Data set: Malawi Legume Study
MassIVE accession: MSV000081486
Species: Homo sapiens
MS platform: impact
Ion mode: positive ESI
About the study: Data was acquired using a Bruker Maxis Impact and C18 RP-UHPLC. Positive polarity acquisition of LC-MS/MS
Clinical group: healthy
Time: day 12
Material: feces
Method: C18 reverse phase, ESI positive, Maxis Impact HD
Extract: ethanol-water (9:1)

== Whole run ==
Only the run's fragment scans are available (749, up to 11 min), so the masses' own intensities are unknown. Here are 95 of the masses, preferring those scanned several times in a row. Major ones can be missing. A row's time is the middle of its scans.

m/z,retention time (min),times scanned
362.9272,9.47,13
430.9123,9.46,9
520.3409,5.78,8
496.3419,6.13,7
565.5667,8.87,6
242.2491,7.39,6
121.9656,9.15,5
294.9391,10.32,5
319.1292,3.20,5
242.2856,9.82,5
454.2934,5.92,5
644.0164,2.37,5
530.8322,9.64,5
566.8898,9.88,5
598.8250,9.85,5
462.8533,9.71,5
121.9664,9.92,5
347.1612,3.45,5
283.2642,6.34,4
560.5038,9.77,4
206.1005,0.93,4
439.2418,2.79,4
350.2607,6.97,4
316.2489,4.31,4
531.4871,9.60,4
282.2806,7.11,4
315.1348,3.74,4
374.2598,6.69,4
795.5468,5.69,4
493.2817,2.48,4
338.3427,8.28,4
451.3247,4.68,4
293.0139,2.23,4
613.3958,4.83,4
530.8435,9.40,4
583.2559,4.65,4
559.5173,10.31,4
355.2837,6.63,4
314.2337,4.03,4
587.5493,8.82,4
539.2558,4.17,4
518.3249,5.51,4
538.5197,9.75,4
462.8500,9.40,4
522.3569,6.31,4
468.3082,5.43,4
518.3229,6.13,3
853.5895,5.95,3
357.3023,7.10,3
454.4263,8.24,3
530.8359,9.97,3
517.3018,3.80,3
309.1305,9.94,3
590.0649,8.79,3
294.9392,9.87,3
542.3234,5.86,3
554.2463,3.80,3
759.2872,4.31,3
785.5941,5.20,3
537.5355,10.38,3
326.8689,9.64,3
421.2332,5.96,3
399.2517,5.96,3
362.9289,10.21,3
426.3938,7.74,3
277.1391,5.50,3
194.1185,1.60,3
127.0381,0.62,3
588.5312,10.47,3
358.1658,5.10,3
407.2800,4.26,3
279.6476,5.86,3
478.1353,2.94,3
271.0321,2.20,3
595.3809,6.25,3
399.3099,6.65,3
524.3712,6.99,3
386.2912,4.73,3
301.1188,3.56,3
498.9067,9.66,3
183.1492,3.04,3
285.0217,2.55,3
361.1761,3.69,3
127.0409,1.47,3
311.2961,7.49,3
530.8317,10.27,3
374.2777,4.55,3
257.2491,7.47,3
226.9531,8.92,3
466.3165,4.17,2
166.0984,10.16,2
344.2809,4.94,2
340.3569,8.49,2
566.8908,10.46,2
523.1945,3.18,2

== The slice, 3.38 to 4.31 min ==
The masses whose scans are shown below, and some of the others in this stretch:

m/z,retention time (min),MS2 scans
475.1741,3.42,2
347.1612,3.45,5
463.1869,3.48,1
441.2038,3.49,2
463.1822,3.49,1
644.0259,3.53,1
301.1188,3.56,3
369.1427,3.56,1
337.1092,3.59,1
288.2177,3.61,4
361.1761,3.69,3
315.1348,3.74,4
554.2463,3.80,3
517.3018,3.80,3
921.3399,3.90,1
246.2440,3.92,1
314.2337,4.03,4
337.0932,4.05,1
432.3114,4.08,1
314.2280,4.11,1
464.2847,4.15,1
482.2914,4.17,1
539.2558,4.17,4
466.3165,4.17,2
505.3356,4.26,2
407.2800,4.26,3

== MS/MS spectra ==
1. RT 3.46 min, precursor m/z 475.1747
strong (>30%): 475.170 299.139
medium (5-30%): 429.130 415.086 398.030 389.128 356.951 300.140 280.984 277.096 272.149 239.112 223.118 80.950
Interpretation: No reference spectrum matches. Formula: undetermined. Losses from the precursor: C2H6O to 429.130.

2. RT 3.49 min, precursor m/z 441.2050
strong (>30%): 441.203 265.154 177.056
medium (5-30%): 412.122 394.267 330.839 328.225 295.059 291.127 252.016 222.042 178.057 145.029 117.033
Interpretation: [M+H]+ of C24H28N2O6; probably Diferuloyl putrescine, COc1cc(C=CC(=O)NCCCCNC(=O)C=Cc2ccc(O)c(OC)c2)ccc1O or a near isomer. Confidence 0.74.
Structure candidates for C24H28N2O6 [M+H]+, most likely first: 0.45 Diferuloyl putrescine, COc1cc(C=CC(=O)NCCCCNC(=O)C=Cc2ccc(O)c(OC)c2)ccc1O; 0.07 COc1ccc(C=CC(=O)NCCCCNC(=O)C=Cc2ccc(OC)c(O)c2)cc1O; 0.48 something else
Peak assignments: 117.033 C8H5O+; 145.029 C9H5O2+; 177.056 C10H9O3+; 265.154 C14H21N2O3+ (loss of C10H8O3); 295.059 C17H11O5+ (loss of C7H18N2O); 441.203 precursor

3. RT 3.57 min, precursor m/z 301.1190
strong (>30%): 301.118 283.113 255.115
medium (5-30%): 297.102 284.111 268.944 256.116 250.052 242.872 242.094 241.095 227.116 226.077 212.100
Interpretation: Likely formula C16H16N2O4 ([M+H]+, ion C16H17N2O4+).

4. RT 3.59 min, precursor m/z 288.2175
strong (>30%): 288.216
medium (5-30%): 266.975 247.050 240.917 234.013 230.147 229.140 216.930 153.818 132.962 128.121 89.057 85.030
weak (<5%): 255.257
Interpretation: Ion formula probably C15H30NO4+.

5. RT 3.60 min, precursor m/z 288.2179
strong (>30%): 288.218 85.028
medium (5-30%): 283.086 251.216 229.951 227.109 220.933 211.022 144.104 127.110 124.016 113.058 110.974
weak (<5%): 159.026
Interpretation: Ion formula probably C15H30NO4+.

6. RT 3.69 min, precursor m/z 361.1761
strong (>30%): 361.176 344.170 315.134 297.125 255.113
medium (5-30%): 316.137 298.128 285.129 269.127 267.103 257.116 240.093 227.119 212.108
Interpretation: Ion formula probably C19H25N2O5+. Confidence 0.62.
Structure candidates for C19H24N2O5 [M+H]+, most likely first: 0.39 CCOC(=O)C(=NO)C1=NC2(CCCC2)Cc2cc(OC)c(OC)cc21; 0.07 CCOC(=O)c1cnc2c(OC)cccc2c1NCCCCCC(=O)O; 0.54 something else
Peak assignments: 212.108 C14H14NO+ (loss of C5H11NO4); 227.119 C14H15N2O+ (loss of C5H10O4); 255.113 C15H15N2O2+ (loss of C4H10O3); 267.103 C17H15O3+; 269.127 C16H17N2O2+ (loss of C3H8O3); 297.125 C17H17N2O3+; 315.134 C17H19N2O4+ (loss of C2H6O); 361.176 precursor

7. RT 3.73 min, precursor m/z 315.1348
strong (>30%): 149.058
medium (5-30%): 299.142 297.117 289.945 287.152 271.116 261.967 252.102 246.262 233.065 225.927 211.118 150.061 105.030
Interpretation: Ion formula probably C17H19N2O4+.

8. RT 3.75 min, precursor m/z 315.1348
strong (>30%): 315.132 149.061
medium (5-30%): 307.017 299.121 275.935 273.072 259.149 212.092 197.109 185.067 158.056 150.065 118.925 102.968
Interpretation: Likely formula C17H18N2O4 ([M+H]+, ion C17H19N2O4+). Confidence 0.80.
Peak assignments: 149.061 C9H9O2+ (loss of C8H10N2O2); 212.092 C10H14NO4+ (loss of C7H5N); 315.132 precursor

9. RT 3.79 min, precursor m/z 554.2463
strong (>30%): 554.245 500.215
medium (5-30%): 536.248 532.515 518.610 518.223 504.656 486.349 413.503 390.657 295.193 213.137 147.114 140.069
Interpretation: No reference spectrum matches. Formula: undetermined. Losses from the precursor: 2 H2O to 518.223, 3 H2O to 500.215.

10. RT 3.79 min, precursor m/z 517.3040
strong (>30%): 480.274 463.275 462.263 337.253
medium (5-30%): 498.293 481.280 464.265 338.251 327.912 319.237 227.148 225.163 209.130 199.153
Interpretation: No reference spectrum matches. Candidate ion formulas, none certain: C25H46N2O7P+ 0.10. Losses from the precursor: 2 H2O to 481.280, 3 H2O to 463.275.

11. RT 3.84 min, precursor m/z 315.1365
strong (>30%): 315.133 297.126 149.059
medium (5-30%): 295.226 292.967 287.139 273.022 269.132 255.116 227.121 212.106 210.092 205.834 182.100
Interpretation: Likely formula C17H18N2O4 ([M+H]+, ion C17H19N2O4+). A better scan would help confirm this. Confidence 0.74.
Structure candidates, most likely first: 0.25 C=CC1=C(C)C(=O)NC1=Cc1[nH]c(C=O)c(CCC(=O)O)c1C as [M+H]+; 0.12 C=CC1=C(C)C(=Cc2[nH]c(C=O)c(CCC(=O)O)c2C)NC1=O as [M+H]+; 0.03 CCC1=C(C)C(=O)NC1=Cc1[nH]c(C(=O)O)c(CCC(=O)O)c1C as [M+H-H2O]+; 0.60 something else
Peak assignments: 149.059 C9H9O2+ (loss of C8H10N2O2); 210.092 C14H12NO+ (loss of C3H7NO3); 212.106 C14H14NO+ (loss of C3H5NO3); 287.139 C16H19N2O3+ (loss of CO); 297.126 C17H17N2O3+ (loss of H2O); 315.133 precursor

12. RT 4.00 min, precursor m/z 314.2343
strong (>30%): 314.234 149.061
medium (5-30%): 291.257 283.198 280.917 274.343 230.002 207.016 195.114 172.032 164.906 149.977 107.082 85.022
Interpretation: Ion formula probably C17H32NO4+. A better scan would help confirm this.

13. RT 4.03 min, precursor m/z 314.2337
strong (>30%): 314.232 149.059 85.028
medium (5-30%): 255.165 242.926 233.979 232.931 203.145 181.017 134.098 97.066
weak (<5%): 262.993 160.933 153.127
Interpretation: Ion formula probably C17H32NO4+. Confidence 0.62.
Peak assignments: 85.028 C4H5O2+; 134.098 C9H12N+; 149.059 C9H9O2+; 153.127 C10H17O+ (loss of C7H15NO3); 314.232 precursor

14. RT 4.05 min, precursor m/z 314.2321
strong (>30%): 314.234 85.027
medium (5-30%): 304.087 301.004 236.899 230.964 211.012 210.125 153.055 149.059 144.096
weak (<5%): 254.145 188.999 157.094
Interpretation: The ion is C17H32NO4+. A better scan would help confirm this.

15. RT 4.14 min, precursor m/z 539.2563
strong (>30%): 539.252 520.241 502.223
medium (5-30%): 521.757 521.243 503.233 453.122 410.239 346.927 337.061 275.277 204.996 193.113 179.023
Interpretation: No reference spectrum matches. Formula: undetermined. Losses from the precursor: 2 H2O to 503.233.

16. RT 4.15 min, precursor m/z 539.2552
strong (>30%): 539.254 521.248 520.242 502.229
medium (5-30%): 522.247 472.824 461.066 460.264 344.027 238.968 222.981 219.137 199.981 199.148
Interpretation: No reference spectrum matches. Candidate ion formulas, none certain: C21H39N4O12+ 0.21.

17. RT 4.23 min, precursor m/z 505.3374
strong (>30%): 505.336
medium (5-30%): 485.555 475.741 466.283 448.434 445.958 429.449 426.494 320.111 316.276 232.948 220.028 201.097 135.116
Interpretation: Ion formula probably C24H50NaO9+. This ion alone may not settle the call.

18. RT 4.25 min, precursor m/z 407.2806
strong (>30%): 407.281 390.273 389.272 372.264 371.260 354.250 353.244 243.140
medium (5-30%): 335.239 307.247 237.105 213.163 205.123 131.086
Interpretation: The ion is C24H39O5+. A better scan would help confirm this.

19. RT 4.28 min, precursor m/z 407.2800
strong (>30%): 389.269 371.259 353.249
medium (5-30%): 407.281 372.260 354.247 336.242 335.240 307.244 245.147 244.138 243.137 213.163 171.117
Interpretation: [M+H]+ of C24H38O5; best candidate, uncertain: 3-alpha-7-beta-12-keto, CC(CCC(=O)O)C1CCC2C3C(O)CC4CC(O)CCC4(C)C3CC(=O)C12C. Confidence 0.55.
Structure candidates for C24H38O5 [M+H]+, most likely first: 0.55 3-alpha-7-beta-12-keto, CC(CCC(=O)O)C1CCC2C3C(O)CC4CC(O)CCC4(C)C3CC(=O)C12C; 0.05 3alpha,12beta-Dihydroxy-11-oxo-5beta-cholan-24-oic Acid, CC(CCC(=O)O)C1CCC2C3CCC4CC(O)CCC4(C)C3C(=O)C(O)C12C; 0.04 CC(CCC(=O)O)C1CC(=O)C2C3CCC4CC(O)CCC4(C)C3CC(O)C12C; 0.36 something else
Peak assignments: 171.117 C13H15+; 213.163 C16H21+ (loss of C8H18O5); 307.244 C23H31+; 335.240 C24H31O+; 353.249 C24H33O2+ (loss of 3 H2O); 371.259 C24H35O3+ (loss of 2 H2O); 389.269 C24H37O4+ (loss of H2O); 407.281 precursor

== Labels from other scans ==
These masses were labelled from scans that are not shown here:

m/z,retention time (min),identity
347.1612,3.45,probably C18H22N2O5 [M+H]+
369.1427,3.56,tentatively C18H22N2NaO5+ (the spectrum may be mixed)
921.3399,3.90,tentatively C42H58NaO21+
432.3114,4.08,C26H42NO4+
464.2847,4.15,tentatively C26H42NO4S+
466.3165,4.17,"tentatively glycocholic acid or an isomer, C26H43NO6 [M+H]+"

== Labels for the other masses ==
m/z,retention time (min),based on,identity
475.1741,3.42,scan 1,unknown
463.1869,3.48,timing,probably [M+Na]+ of the molecule that gives 441.2038 (likely Diferuloyl putrescine or an isomer)
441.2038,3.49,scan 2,"likely Diferuloyl putrescine or an isomer, C24H28N2O6 [M+H]+"
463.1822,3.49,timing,probably [M+Na]+ of the molecule that gives 441.2038 (likely Diferuloyl putrescine or an isomer)
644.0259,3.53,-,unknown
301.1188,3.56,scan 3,probably C16H16N2O4 [M+H]+
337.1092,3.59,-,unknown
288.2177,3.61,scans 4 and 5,tentatively C15H30NO4+
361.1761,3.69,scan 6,tentatively C19H25N2O5+
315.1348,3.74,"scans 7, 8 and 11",probably C17H18N2O4 [M+H]+
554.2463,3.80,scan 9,unknown
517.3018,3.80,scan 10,unknown
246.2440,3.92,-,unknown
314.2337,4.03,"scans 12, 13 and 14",tentatively C17H32NO4+
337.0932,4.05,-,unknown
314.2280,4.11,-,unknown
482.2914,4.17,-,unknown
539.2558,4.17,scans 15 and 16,unknown
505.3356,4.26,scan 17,tentatively C24H50NaO9+
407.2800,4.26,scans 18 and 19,"tentatively 3-alpha-7-beta-12-keto, C24H38O5 [M+H]+"

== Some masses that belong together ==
- At 3.49 min, 3 masses probably come from one molecule, likely Diferuloyl putrescine or an isomer (C24H28N2O6): 441.2038 [M+H]+, 463.1822 [M+Na]+ and 463.1869 [M+Na]+.